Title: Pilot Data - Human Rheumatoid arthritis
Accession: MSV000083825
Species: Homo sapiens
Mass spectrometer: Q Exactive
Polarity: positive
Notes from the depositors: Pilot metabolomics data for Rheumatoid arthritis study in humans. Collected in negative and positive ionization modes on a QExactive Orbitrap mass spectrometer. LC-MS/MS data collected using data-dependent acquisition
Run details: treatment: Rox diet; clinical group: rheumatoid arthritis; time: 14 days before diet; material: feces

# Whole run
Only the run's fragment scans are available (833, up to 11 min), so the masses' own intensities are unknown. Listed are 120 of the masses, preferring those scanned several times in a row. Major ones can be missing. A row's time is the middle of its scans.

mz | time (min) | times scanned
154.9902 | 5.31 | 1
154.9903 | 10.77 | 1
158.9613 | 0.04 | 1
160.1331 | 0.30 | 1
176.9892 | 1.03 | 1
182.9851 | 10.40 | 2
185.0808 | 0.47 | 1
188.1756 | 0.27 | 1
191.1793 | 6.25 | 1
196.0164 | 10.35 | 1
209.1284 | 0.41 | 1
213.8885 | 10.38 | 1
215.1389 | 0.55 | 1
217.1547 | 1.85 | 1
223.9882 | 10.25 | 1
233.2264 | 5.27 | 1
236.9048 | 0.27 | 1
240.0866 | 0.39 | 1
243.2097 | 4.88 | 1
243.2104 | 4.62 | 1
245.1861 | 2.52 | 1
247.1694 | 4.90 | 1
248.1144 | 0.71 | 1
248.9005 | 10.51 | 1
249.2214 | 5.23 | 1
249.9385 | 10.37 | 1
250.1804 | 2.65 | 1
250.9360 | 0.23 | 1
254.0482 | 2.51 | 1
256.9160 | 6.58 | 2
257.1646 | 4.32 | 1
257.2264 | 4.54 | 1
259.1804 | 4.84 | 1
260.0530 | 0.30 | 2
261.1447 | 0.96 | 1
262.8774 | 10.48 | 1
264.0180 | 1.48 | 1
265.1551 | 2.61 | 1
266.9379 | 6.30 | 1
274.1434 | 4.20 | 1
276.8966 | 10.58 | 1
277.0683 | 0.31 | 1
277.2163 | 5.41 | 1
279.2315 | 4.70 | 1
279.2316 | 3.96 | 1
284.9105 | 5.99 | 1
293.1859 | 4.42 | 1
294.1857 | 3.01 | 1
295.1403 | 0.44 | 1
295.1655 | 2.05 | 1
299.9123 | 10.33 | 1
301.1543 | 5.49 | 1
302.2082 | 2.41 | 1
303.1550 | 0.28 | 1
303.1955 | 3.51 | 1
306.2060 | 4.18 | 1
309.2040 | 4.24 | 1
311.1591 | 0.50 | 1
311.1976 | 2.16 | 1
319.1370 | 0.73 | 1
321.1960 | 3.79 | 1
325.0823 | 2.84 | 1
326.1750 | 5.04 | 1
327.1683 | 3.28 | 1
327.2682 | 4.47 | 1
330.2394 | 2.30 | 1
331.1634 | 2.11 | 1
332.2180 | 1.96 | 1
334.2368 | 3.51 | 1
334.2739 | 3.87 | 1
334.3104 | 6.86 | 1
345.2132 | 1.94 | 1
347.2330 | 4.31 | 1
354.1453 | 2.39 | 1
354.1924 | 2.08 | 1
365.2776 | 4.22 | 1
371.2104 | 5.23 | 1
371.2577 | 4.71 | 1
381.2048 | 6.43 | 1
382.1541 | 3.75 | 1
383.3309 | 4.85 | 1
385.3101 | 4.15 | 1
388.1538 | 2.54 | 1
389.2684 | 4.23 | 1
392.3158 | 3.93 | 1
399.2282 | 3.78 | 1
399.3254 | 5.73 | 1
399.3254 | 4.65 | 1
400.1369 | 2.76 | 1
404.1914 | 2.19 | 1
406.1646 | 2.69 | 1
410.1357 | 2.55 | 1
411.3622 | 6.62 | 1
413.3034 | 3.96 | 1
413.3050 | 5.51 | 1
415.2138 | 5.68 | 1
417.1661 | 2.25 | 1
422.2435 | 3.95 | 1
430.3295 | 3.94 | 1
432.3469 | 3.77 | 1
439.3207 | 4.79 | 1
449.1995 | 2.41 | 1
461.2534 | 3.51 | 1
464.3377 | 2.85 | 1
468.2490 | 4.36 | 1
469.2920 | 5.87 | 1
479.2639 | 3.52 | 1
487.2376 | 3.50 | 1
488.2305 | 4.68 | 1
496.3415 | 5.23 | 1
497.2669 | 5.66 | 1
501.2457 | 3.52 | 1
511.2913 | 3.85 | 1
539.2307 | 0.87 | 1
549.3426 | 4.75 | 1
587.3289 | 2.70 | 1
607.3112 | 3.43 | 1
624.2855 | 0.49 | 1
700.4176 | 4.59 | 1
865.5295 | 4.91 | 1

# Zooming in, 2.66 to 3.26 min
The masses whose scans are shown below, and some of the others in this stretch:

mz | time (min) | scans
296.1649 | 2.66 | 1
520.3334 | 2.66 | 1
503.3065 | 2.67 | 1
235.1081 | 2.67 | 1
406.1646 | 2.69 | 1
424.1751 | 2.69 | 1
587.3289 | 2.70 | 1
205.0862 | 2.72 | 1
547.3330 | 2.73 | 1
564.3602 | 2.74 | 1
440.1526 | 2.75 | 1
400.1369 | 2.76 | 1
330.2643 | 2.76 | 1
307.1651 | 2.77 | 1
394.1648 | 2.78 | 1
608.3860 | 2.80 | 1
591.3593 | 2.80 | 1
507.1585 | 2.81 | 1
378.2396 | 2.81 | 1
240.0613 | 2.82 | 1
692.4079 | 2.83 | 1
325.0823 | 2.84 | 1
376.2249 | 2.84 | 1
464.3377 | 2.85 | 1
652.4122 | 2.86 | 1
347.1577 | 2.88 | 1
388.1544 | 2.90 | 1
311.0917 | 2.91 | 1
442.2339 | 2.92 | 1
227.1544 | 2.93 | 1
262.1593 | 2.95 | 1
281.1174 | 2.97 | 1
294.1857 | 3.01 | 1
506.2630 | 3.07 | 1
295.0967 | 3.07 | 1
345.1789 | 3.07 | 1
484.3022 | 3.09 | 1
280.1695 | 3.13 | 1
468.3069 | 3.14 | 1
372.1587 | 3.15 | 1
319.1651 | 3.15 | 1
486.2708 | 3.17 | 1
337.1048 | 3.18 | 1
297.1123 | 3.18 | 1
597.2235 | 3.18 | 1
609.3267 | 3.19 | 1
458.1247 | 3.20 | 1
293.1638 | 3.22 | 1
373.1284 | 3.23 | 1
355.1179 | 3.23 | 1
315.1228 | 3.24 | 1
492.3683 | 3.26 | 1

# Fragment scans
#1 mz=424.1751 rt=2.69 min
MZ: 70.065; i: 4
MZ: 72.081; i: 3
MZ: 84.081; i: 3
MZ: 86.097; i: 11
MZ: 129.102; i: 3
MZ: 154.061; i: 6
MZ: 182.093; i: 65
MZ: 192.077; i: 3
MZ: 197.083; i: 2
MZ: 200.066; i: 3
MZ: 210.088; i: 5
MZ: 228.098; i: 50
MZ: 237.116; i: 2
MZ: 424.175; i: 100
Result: Best ion formula, uncertain: C19H27ClN5O4+. This ion alone may not settle the call.
Peak assignments: 424.175 = C19H27ClN5O4+ precursor; 228.098 = C9H14N3O4+; 210.088 = C9H12N3O3+; 200.066 = C7H10N3O4+; 192.077 = C9H10N3O2+; 182.093 = C8H12N3O2+; 154.061 = C6H8N3O2+; 129.102 = C6H13N2O+; 86.097 = C5H12N+; 84.081 = C5H10N+; 72.081 = C4H10N+; 70.065 = C4H8N+

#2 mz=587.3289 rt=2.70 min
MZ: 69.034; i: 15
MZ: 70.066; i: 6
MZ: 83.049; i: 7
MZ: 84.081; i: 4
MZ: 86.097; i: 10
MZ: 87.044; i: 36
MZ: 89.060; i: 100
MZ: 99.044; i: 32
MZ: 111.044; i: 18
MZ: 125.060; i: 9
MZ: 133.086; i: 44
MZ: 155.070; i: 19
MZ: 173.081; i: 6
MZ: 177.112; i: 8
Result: Composition C26H51O14+; not identified further.
Peak assignments: 177.112 = C8H17O4+; 173.081 = C8H13O4+; 155.070 = C8H11O3+; 133.086 = C6H13O3+; 125.060 = C7H9O2+; 111.044 = C6H7O2+; 99.044 = C5H7O2+; 89.060 = C4H9O2+; 87.044 = C4H7O2+; 83.049 = C5H7O+; 69.034 = C4H5O+

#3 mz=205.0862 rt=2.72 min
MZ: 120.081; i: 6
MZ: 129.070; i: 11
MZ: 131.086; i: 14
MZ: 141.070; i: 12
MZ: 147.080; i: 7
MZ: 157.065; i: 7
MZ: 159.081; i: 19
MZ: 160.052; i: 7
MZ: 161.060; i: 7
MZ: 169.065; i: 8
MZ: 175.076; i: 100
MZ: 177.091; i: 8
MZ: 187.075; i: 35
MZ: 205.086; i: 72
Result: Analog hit: 1-[3-hydroxy-2-(2-hydroxypropan-2-yl)-2,3-dihydro-1-benzofuran-5-yl]ethanone | CC(=O)c1ccc2c(c1)C(O)C(C(C)(C)O)O2 | [M+H-H2O]+ | delta -14.0157 | -CH2. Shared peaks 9, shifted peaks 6. That gives C12H13O3+. The formula is firmer than the structure.
Peak assignments: 205.086 = C12H13O3+ precursor; 187.075 = C12H11O2+ loss of H2O; 175.076 = C11H11O2+ loss of CH2O; 169.065 = C12H9O+ loss of 2 H2O; 161.060 = C10H9O2+ loss of C2H4O; 159.081 = C11H11O+ loss of CH2O2; 157.065 = C11H9O+ loss of CH4O2; 141.070 = C11H9+ loss of CH2O2 + H2O; 131.086 = C10H11+ loss of C2H2O3; 129.070 = C10H9+ loss of C2H4O3

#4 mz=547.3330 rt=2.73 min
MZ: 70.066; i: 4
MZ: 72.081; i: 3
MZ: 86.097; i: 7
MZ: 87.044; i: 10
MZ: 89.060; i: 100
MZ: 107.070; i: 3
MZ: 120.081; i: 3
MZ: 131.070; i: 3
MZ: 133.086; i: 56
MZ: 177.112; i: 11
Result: [M+H]+ of C24H50O13, probably dodecaethylene glycol, OCCOCCOCCOCCOCCOCCOCCOCCOCCOCCOCCOCCO. Class: Organooxygen compounds.
Peak assignments: 177.112 = C8H17O4+ (piece *CCOCCOCCOCCO); 133.086 = C6H13O3+ (piece *CCOCCOCCO); 89.060 = C4H9O2+ (piece *CCOCCO); 87.044 = C4H7O2+
Ranked candidates for C24H50O13 [M+H]+: dodecaethylene glycol, OCCOCCOCCOCCOCCOCCOCCOCCOCCOCCOCCOCCO (84%); not listed (16%)

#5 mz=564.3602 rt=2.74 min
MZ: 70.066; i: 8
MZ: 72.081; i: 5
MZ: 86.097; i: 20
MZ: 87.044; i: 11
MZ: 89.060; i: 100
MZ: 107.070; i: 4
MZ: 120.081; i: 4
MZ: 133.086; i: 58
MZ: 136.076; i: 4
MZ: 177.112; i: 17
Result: Appears at about the same time as scan 4, and the two masses fit one molecule, C24H50O13, as [M+H]+ there and [M+NH4]+ here. The ion is then C24H54NO13+.
Peak assignments: 177.112 = C8H17O4+; 133.086 = C6H13O3+; 89.060 = C4H9O2+; 87.044 = C4H7O2+

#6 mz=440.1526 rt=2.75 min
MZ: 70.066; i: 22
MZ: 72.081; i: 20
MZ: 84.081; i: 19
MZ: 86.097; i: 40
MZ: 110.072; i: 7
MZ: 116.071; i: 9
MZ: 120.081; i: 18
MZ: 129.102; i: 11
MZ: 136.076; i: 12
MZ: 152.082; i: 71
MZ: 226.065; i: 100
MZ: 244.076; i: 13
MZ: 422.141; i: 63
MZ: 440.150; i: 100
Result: Low-mass fragments fit 152.082 C7H10N3O+, 136.076 C8H10NO+, 129.102 C6H13N2O+, 120.081 C8H10N+, 116.071 C5H10NO2+, 110.072 C5H8N3+, 86.097 C5H12N+, 84.081 C5H10N+, 72.081 C4H10N+, 70.066 C4H8N+. Possible markers: 120.081 (phenylalanine immonium), 86.097 (leucine or isoleucine immonium), 84.081 (lysine or pipecolate immonium).

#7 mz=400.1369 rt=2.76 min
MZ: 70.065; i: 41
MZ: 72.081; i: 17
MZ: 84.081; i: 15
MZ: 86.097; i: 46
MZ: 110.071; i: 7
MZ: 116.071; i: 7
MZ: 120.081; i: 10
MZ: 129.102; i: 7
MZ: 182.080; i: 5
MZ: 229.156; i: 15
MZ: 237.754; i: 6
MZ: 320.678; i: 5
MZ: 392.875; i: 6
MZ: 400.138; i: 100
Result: Low-mass fragments fit 129.102 C6H13N2O+, 120.081 C8H10N+, 116.071 C5H10NO2+, 110.071 C5H8N3+, 86.097 C5H12N+, 84.081 C5H10N+, 72.081 C4H10N+, 70.065 C4H8N+. Possible markers: 120.081 (phenylalanine immonium), 86.097 (leucine or isoleucine immonium), 84.081 (lysine or pipecolate immonium).

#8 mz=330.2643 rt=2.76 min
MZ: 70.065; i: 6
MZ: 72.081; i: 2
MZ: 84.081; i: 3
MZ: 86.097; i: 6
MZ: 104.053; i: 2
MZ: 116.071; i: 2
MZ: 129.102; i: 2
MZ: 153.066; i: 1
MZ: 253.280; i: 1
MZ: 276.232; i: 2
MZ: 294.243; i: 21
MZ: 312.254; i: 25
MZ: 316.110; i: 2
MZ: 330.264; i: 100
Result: Best ion formula, uncertain: C18H36NO4+.
Peak assignments: 330.264 = C18H36NO4+ precursor; 312.254 = C18H34NO3+ loss of H2O; 294.243 = C18H32NO2+ loss of 2 H2O; 276.232 = C18H30NO+ loss of 3 H2O; 116.071 = C5H10NO2+; 86.097 = C5H12N+; 84.081 = C5H10N+; 72.081 = C4H10N+; 70.065 = C4H8N+
Ranked candidates for C18H35NO4 [M+H]+: CC1NC(CCCCCCCCCC(O)CC(=O)O)CCC1O (13%); not listed (87%)

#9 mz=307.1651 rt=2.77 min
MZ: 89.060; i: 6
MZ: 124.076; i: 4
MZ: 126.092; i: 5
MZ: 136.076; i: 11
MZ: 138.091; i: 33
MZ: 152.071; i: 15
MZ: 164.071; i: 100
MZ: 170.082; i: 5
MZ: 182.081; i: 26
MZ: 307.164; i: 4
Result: Composition C16H23N2O4+; not identified further.
Peak assignments: 307.164 = C16H23N2O4+ precursor; 182.081 = C9H12NO3+; 170.082 = C8H12NO3+; 164.071 = C9H10NO2+; 152.071 = C8H10NO2+; 138.091 = C8H12NO+; 136.076 = C8H10NO+; 126.092 = C7H12NO+

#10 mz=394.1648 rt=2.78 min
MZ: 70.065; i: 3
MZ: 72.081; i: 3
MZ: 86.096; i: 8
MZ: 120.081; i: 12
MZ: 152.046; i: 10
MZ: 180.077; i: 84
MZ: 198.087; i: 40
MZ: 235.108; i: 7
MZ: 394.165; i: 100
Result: Low-mass fragments fit 152.046 C6H6N3O2+, 120.081 C8H10N+, 86.096 C5H12N+.

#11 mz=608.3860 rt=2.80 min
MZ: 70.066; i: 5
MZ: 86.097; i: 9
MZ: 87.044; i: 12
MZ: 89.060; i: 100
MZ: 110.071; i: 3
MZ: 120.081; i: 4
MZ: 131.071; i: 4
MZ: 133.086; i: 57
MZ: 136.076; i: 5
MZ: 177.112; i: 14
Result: Composition C26H58NO14+; not identified further. Class: Organooxygen compounds.
Peak assignments: 177.112 = C8H17O4+; 133.086 = C6H13O3+; 131.071 = C6H11O3+; 89.060 = C4H9O2+; 87.044 = C4H7O2+

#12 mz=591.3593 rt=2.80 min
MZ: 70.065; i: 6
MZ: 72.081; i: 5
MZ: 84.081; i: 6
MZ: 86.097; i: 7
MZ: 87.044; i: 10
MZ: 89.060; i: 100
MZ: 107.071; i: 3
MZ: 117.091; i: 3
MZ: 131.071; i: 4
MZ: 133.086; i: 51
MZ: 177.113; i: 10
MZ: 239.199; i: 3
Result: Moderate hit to HO-PEG13-OH, OCCOCCOCCOCCOCCOCCOCCOCCOCCOCCOCCOCCOCCO; C26H54O14 as [M+H]+. The formula is firmer than the structure.
Peak assignments: 177.113 = C8H17O4+; 133.086 = C6H13O3+; 131.071 = C6H11O3+; 117.091 = C6H13O2+; 89.060 = C4H9O2+; 87.044 = C4H7O2+

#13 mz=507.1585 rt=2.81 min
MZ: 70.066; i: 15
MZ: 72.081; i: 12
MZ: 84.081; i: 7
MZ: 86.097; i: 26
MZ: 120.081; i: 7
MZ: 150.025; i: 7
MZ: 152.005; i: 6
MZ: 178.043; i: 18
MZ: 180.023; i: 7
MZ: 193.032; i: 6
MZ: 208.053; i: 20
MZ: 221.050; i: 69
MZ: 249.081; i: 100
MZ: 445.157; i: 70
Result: Low-mass fragments fit 120.081 C8H10N+, 86.097 C5H12N+, 84.081 C5H10N+. Possible markers: 86.097 (leucine or isoleucine immonium).

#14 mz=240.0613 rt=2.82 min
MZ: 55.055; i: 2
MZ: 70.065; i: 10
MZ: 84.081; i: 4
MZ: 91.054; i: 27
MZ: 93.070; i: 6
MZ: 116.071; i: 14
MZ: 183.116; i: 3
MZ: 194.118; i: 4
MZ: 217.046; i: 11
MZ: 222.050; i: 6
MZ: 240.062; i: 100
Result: Precursor loses H2O to 222.050. Low-mass fragments fit 116.071 C5H10NO2+, 70.065 C4H8N+. Possible markers: 70.065 (proline immonium).

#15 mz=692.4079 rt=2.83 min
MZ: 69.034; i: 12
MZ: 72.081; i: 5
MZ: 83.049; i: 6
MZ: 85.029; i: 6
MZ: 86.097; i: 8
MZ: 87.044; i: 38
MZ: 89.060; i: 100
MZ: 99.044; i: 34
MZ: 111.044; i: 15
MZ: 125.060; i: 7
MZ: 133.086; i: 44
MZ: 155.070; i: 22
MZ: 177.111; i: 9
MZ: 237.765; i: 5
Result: C30H62NO16+; most likely C30H58O16 as [M+NH4]+. No structure assigned.
Peak assignments: 177.111 = C8H17O4+; 155.070 = C8H11O3+; 133.086 = C6H13O3+; 125.060 = C7H9O2+; 111.044 = C6H7O2+; 99.044 = C5H7O2+; 89.060 = C4H9O2+; 87.044 = C4H7O2+; 85.029 = C4H5O2+; 83.049 = C5H7O+; 69.034 = C4H5O+

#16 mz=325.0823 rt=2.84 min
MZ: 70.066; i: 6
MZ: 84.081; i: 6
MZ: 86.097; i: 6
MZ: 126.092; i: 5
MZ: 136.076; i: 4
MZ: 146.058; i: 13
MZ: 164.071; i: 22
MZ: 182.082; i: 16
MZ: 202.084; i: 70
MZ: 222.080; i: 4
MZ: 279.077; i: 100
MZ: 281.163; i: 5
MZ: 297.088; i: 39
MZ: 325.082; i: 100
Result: Composition C17H13N2O5+; not identified further.
Peak assignments: 325.082 = C17H13N2O5+ precursor; 297.088 = C16H13N2O4+ loss of CO; 279.077 = C16H11N2O3+ loss of CH2O2

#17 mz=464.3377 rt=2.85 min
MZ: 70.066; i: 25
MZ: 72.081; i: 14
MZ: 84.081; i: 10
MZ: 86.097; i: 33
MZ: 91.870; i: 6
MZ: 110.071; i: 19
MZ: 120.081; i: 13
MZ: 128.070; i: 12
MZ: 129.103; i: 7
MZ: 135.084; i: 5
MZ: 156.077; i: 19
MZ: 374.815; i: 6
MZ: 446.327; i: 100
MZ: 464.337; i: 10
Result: C27H46NO5+; most likely C27H45NO5 as [M+H]+. No structure assigned.
Peak assignments: 464.337 = C27H46NO5+ precursor; 446.327 = C27H44NO4+ loss of H2O; 128.070 = C6H10NO2+; 120.081 = C8H10N+; 86.097 = C5H12N+; 84.081 = C5H10N+; 72.081 = C4H10N+; 70.066 = C4H8N+
Ranked candidates for C27H45NO5 [M+H]+: CC1CCC2N(C1)CC1C(C(O)CC3(O)C1CC1C3CC(O)C3CC(O)CCC31C)C2(C)O (18%); not listed (82%)

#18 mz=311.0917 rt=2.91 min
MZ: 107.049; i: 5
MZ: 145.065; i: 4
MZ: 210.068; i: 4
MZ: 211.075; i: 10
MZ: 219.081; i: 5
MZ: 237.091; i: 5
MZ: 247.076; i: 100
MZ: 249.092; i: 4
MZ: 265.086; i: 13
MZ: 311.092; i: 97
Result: C18H15O5+; most likely C18H14O5 as [M+H]+. No structure assigned.
Peak assignments: 311.092 = C18H15O5+ precursor; 265.086 = C17H13O3+ loss of CH2O2; 247.076 = C17H11O2+ loss of CH2O2 + H2O; 237.091 = C16H13O2+ loss of C2H2O3; 219.081 = C16H11O+ loss of C2H4O4; 211.075 = C14H11O2+; 107.049 = C7H7O+

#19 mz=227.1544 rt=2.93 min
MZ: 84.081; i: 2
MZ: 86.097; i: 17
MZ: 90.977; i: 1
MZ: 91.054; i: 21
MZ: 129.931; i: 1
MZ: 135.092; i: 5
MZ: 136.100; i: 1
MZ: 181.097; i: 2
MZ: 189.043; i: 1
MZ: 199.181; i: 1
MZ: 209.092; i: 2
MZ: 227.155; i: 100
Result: C15H19N2+; most likely C15H18N2 as [M+H]+. No structure assigned.
Peak assignments: 227.155 = C15H19N2+ precursor; 135.092 = C8H11N2+ loss of C7H8; 91.054 = C7H7+; 86.097 = C5H12N+; 84.081 = C5H10N+

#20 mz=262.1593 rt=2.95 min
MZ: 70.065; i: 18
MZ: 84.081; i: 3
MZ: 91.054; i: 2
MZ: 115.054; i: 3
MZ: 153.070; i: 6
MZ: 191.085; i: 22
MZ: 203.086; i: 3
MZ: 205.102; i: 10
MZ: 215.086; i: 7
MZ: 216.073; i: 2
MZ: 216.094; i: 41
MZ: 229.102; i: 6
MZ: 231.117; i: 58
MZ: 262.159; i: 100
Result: [M+H]+ of C19H19N; a weak lead is Norcyclobenzaprine, CNCCC=C1c2ccccc2C=Cc2ccccc21 or something close to it.
Peak assignments: 262.159 = C19H20N+ precursor; 231.117 = C18H15+ loss of CH5N; 216.094 = C17H12+•; 205.102 = C16H13+ loss of C3H7N; 203.086 = C16H11+ loss of C3H9N; 191.085 = C15H11+ loss of C4H9N; 153.070 = C12H9+; 115.054 = C9H7+; 84.081 = C5H10N+; 70.065 = C4H8N+
Ranked candidates for C19H19N [M+H]+: Norcyclobenzaprine, CNCCC=C1c2ccccc2C=Cc2ccccc21 (48%); CNCCC=C1C=c2ccccc2=Cc2ccccc21 (10%); CNCC=CC12CC(c3ccccc31)c1ccccc12 (6%); not listed (36%)

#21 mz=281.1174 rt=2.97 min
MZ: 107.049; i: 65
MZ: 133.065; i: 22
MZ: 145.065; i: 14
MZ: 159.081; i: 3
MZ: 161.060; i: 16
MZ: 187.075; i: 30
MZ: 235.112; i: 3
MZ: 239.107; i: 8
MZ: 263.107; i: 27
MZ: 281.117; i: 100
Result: Composition C18H17O3+; not identified further.
Peak assignments: 281.117 = C18H17O3+ precursor; 263.107 = C18H15O2+ loss of H2O; 239.107 = C16H15O2+ loss of C2H2O; 235.112 = C17H15O+ loss of CH2O2; 187.075 = C12H11O2+ loss of C6H6O; 161.060 = C10H9O2+; 159.081 = C11H11O+; 145.065 = C10H9O+; 133.065 = C9H9O+; 107.049 = C7H7O+

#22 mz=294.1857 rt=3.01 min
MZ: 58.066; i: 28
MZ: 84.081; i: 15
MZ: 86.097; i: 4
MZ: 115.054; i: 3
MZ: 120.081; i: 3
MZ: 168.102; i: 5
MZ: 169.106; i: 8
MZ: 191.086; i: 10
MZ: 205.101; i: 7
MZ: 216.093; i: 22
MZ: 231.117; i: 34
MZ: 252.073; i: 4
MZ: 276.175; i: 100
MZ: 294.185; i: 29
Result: [M+H]+ of C20H23NO, probably E-10-Hydroxyamitriptyline, CN(C)CCC=C1c2ccccc2CC(O)c2ccccc21. Class: Dibenzocycloheptenes.
Peak assignments: 294.185 = C20H24NO+ precursor; 276.175 = C20H22N+ loss of H2O; 231.117 = C18H15+; 216.093 = C17H12+•; 205.101 = C16H13+ loss of C4H11NO; 191.086 = C15H11+; 84.081 = C5H10N+; 58.066 = C3H8N+ dimethyliminium
Ranked candidates for C20H23NO [M+H]+: E-10-Hydroxyamitriptyline, CN(C)CCC=C1c2ccccc2CC(O)c2ccccc21 (71%); CN(C)CCCC1(O)c2ccccc2C=Cc2ccccc21 (5%); not listed (24%)

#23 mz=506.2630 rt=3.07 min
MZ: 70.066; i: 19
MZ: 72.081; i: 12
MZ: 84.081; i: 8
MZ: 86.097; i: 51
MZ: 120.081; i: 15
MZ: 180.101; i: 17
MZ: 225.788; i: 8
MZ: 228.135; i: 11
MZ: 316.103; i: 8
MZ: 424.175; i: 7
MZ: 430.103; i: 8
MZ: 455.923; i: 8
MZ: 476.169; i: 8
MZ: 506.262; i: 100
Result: Low-mass fragments fit 120.081 C8H10N+, 86.097 C5H12N+, 84.081 C5H10N+, 72.081 C4H10N+, 70.066 C4H8N+. Possible markers: 120.081 (phenylalanine immonium), 86.097 (leucine or isoleucine immonium), 70.066 (proline immonium).

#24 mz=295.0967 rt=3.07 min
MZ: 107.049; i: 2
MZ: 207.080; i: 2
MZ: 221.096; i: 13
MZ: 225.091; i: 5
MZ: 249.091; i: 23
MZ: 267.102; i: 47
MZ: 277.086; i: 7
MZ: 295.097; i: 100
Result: Composition C18H15O4+; not identified further.
Peak assignments: 295.097 = C18H15O4+ precursor; 277.086 = C18H13O3+ loss of H2O; 267.102 = C17H15O3+ loss of CO; 249.091 = C17H13O2+ loss of CH2O2; 225.091 = C15H13O2+ loss of C3H2O2; 221.096 = C16H13O+ loss of C2H2O3; 207.080 = C15H11O+ loss of C3H4O3; 107.049 = C7H7O+

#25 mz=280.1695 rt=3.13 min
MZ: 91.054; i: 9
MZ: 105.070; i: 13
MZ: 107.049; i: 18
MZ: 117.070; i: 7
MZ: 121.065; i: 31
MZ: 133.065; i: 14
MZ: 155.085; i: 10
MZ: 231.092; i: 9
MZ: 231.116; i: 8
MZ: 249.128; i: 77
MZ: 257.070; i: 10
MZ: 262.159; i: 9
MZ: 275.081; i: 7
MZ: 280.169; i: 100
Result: C19H22NO+; most likely C19H21NO as [M+H]+. No structure assigned.
Peak assignments: 280.169 = C19H22NO+ precursor; 262.159 = C19H20N+ loss of H2O; 249.128 = C18H17O+ loss of CH5N; 155.085 = C12H11+; 133.065 = C9H9O+; 121.065 = C8H9O+; 117.070 = C9H9+; 107.049 = C7H7O+; 105.070 = C8H9+; 91.054 = C7H7+
Ranked candidates for C19H21NO [M+H]+: CNCCC=C1c2ccccc2CCc2cc(O)ccc21 (18%); CNCCC=C1c2ccccc2CCc2cccc(O)c21 (in silico) (3%); CNCCC=C1c2ccccc2CCc2c(O)cccc21 (in silico) (3%); not listed (76%)

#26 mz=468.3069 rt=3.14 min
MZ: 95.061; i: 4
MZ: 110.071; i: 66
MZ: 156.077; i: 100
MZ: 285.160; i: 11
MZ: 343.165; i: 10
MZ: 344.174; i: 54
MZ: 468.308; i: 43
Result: C24H42N3O6+; most likely C24H41N3O6 as [M+H]+. No structure assigned. A better scan would help confirm this.
Peak assignments: 468.308 = C24H42N3O6+ precursor; 156.077 = C6H10N3O2+; 110.071 = C5H8N3+

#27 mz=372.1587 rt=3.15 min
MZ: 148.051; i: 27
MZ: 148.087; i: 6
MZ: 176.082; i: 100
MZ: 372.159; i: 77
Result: C19H22ClN5O, seen as [M+H]+; assigned to Trazodone, O=c1n(CCCN2CCN(c3cccc(Cl)c3)CC2)nc2ccccn12.
Peak assignments: 372.159 = C19H23ClN5O+ precursor; 176.082 = C9H10N3O+ (piece *CCCn1nc2ccccn2c1=O); 148.087 = C8H10N3+; 148.051 = C7H6N3O+ (piece *Cn1nc2ccccn2c1=O)
Ranked candidates for C19H22ClN5O [M+H]+: Trazodone, O=c1n(CCCN2CCN(c3cccc(Cl)c3)CC2)nc2ccccn12 (100%); not listed (0%)

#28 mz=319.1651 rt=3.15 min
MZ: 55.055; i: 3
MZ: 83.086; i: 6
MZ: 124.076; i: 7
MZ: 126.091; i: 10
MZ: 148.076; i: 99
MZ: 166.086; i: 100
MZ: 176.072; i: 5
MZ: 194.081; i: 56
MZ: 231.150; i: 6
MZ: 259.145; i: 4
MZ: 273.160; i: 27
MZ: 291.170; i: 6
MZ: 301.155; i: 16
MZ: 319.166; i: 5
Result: C17H23N2O4+; most likely C17H22N2O4 as [M+H]+. No structure assigned.
Peak assignments: 319.166 = C17H23N2O4+ precursor; 301.155 = C17H21N2O3+ loss of H2O; 291.170 = C16H23N2O3+ loss of CO; 273.160 = C16H21N2O2+ loss of CH2O2; 259.145 = C15H19N2O2+ loss of C2H4O2; 231.150 = C14H19N2O+ loss of C3H4O3; 194.081 = C10H12NO3+; 176.072 = C10H10NO2+; 166.086 = C9H12NO2+; 148.076 = C9H10NO+; 126.091 = C7H12NO+; 124.076 = C7H10NO+; 83.086 = C6H11+

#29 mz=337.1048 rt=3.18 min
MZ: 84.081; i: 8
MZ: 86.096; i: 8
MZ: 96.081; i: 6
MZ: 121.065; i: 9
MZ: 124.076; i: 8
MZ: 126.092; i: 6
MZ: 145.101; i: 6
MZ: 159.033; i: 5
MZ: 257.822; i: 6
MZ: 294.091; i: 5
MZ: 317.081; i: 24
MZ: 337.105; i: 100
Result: Low-mass fragments fit 145.101 C11H13+, 124.076 C7H10NO+, 121.065 C8H9O+, 96.081 C6H10N+, 86.096 C5H12N+, 84.081 C5H10N+. Possible markers: 86.096 (leucine or isoleucine immonium), 84.081 (lysine or pipecolate immonium).

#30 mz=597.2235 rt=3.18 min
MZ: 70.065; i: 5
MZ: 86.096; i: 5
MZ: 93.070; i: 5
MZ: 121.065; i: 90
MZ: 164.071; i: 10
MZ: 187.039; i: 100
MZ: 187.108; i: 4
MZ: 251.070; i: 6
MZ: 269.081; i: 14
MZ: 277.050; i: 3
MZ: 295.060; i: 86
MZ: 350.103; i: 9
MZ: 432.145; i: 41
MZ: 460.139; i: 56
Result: [M+H]+ of C34H32N2O8; best candidate, uncertain: Cannabisin B, O=C(NCCc1ccc(O)cc1)C1=Cc2cc(O)c(O)cc2C(c2ccc(O)c(O)c2)C1C(=O)NCCc1ccc(O)cc1.
Peak assignments: 460.139 = C26H22NO7+; 432.145 = C25H22NO6+; 350.103 = C20H16NO5+; 295.060 = C17H11O5+; 269.081 = C16H13O4+; 251.070 = C16H11O3+; 187.039 = C11H7O3+; 164.071 = C9H10NO2+; 121.065 = C8H9O+; 93.070 = C7H9+; 86.096 = C5H12N+; 70.065 = C4H8N+
Ranked candidates for C34H32N2O8 [M+H]+: Cannabisin B, O=C(NCCc1ccc(O)cc1)C1=Cc2cc(O)c(O)cc2C(c2ccc(O)c(O)c2)C1C(=O)NCCc1ccc(O)cc1 (53%); O=C(C=C1c2ccc(O)c(O)c2C(c2ccc(O)c(O)c2)C1C(=O)NCCc1ccc(O)cc1)NCCc1ccc(O)cc1 (5%); O=C(C=C1c2cc(O)c(O)cc2C(c2ccc(O)c(O)c2)C1C(=O)NCCc1ccc(O)cc1)NCCc1ccc(O)cc1 (4%); O=C(NCCc1ccc(O)cc1)C1C(=Cc2ccc(O)c(O)c2)C(=O)N(CCc2ccc(O)cc2)C1c1ccc(O)c(O)c1 (3%); not listed (35%)

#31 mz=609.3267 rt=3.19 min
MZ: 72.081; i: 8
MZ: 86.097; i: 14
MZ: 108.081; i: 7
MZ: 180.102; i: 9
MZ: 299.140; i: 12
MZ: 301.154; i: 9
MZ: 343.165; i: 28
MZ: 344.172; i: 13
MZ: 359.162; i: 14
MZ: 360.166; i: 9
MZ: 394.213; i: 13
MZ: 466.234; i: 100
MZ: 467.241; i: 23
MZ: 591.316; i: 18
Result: C33H45N4O7+; most likely C33H44N4O7 as [M+H]+. No structure assigned.
Peak assignments: 467.241 = C26H33N3O5+•; 466.234 = C26H32N3O5+; 394.213 = C23H28N3O3+; 359.162 = C22H21N3O2+•; 344.172 = C16H26NO7+; 343.165 = C19H23N2O4+; 301.154 = C17H21N2O3+; 299.140 = C17H19N2O3+; 180.102 = C10H14NO2+; 108.081 = C7H10N+; 86.097 = C5H12N+; 72.081 = C4H10N+

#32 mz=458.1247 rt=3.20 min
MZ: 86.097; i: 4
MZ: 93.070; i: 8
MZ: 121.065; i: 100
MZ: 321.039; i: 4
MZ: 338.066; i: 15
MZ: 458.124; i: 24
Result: Low-mass fragments fit 121.065 C8H9O+, 93.070 C7H9+.

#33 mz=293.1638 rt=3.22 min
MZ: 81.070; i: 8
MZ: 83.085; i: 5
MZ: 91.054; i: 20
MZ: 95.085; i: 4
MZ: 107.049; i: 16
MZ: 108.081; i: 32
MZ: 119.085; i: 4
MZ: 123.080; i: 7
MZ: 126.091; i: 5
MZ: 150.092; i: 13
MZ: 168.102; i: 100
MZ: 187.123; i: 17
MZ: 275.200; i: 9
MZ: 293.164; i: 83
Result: Low-mass fragments fit 150.092 C9H12NO+, 123.080 C8H11O+, 108.081 C7H10N+, 107.049 C7H7O+, 91.054 C7H7+, 83.085 C6H11+, 81.070 C6H9+. Possible markers: 91.054 (benzyl or tropylium).

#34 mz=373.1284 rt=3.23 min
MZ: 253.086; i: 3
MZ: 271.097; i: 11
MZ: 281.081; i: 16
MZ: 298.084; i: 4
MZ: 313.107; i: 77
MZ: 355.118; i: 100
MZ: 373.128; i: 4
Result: Composition C20H21O7+; not identified further.
Peak assignments: 373.128 = C20H21O7+ precursor; 355.118 = C20H19O6+ loss of H2O; 313.107 = C18H17O5+ loss of C2H4O2; 281.081 = C17H13O4+ loss of C3H8O3; 271.097 = C16H15O4+

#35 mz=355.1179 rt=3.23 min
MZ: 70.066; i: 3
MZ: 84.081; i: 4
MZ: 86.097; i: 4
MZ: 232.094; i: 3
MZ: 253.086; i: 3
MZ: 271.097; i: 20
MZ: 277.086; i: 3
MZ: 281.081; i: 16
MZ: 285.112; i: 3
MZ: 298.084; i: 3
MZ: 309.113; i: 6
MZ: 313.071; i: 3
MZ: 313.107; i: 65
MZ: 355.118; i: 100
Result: Composition C20H19O6+; not identified further.
Peak assignments: 355.118 = C20H19O6+ precursor; 313.107 = C18H17O5+ loss of C2H2O; 313.071 = C17H13O6+ loss of C3H6; 309.113 = C19H17O4+ loss of CH2O2; 285.112 = C17H17O4+ loss of C3H2O2; 281.081 = C17H13O4+ loss of C3H6O2; 277.086 = C18H13O3+ loss of C2H6O3; 271.097 = C16H15O4+ loss of C4H4O2; 253.086 = C16H13O3+
Ranked candidates for C20H18O6 [M+H]+: Triacetyl resveratrol, CC(=O)Oc1ccc(C=Cc2cc(OC(C)=O)cc(OC(C)=O)c2)cc1 (10%); COc1cc(C=CC=O)cc(-c2cc(C=CC=O)cc(OC)c2O)c1O (7%); COc1cc(-c2oc3c(OC)cc(C=CCO)cc3c2C=O)ccc1O (4%); not listed (79%)

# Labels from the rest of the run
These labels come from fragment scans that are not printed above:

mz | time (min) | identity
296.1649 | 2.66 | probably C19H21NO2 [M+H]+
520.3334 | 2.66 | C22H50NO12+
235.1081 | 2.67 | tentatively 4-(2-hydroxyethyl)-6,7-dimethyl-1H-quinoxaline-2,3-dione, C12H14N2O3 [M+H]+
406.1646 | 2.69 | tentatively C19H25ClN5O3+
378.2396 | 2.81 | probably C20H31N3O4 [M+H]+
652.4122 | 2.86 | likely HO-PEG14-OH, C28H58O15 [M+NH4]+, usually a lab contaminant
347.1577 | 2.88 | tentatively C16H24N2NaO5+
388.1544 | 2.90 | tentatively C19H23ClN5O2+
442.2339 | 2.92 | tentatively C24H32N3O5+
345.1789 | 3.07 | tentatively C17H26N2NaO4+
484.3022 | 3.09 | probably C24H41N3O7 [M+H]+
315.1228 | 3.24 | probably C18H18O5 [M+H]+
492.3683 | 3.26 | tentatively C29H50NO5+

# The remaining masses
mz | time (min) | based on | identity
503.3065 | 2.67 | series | probably an ethoxylated polymer, one of a series 44.026 Da apart in neutral mass
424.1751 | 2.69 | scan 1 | tentatively C19H27ClN5O4+
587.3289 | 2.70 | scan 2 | C26H51O14+
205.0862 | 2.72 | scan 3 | C12H13O3+
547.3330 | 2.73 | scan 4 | likely dodecaethylene glycol, C24H50O13 [M+H]+, usually a lab contaminant
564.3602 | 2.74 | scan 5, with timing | probably [M+NH4]+ of the molecule that gives 547.3330 (likely dodecaethylene glycol), usually a lab contaminant
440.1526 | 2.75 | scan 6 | not assigned
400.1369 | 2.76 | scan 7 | not assigned
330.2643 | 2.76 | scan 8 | tentatively C18H36NO4+
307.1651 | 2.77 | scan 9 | C16H23N2O4+
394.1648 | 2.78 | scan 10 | not assigned
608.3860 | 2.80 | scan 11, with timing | probably [M+NH4]+ of the molecule that gives 591.3593 (tentatively HO-PEG13-OH or an isomer), usually a lab contaminant
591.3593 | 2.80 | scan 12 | tentatively HO-PEG13-OH or an isomer, C26H54O14 [M+H]+, usually a lab contaminant
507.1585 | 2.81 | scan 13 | not assigned
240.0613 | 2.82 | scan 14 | not assigned
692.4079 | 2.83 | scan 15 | probably C30H58O16 [M+NH4]+
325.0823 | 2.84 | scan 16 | C17H13N2O5+
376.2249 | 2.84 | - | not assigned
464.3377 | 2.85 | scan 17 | probably C27H45NO5 [M+H]+
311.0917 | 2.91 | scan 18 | probably C18H14O5 [M+H]+
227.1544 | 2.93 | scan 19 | probably C15H18N2 [M+H]+
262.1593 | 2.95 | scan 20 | tentatively Norcyclobenzaprine or an isomer, C19H19N [M+H]+
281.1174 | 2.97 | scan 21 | C18H17O3+
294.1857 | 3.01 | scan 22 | likely E-10-Hydroxyamitriptyline, C20H23NO [M+H]+
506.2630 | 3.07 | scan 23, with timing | probably [M+K]+ of the molecule that gives 468.3069 (C24H41N3O6)
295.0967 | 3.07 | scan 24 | C18H15O4+
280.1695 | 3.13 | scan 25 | probably C19H21NO [M+H]+
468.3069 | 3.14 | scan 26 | probably C24H41N3O6 [M+H]+
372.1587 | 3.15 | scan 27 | Trazodone, C19H22ClN5O [M+H]+
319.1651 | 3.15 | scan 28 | probably C17H22N2O4 [M+H]+
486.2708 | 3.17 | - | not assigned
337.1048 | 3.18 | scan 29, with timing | probably [M+Na]+ of the molecule that gives 315.1228 (C18H18O5)
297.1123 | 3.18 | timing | probably [M+H-H2O]+ of the molecule that gives 315.1228 (C18H18O5)
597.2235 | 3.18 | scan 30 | tentatively Cannabisin B, C34H32N2O8 [M+H]+
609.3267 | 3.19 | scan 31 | probably C33H44N4O7 [M+H]+
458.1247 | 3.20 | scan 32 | not assigned
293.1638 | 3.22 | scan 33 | not assigned
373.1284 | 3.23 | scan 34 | C20H21O7+
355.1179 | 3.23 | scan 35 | C20H19O6+

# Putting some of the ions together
- At 2.73 min, 2 masses probably come from one molecule, likely dodecaethylene glycol (C24H50O13), usually a lab contaminant: 547.3330 [M+H]+ and 564.3602 [M+NH4]+.
- At 2.80 min, 2 masses probably come from one molecule, tentatively HO-PEG13-OH or an isomer (C26H54O14), usually a lab contaminant: 591.3593 [M+H]+ and 608.3860 [M+NH4]+.
- At 3.14 min, 2 masses probably come from one molecule, C24H41N3O6: 468.3069 [M+H]+ and 506.2630 [M+K]+.
- At 3.24 min, 3 masses probably come from one molecule, C18H18O5: 315.1228 [M+H]+, 337.1048 [M+Na]+ and 297.1123 [M+H-H2O]+.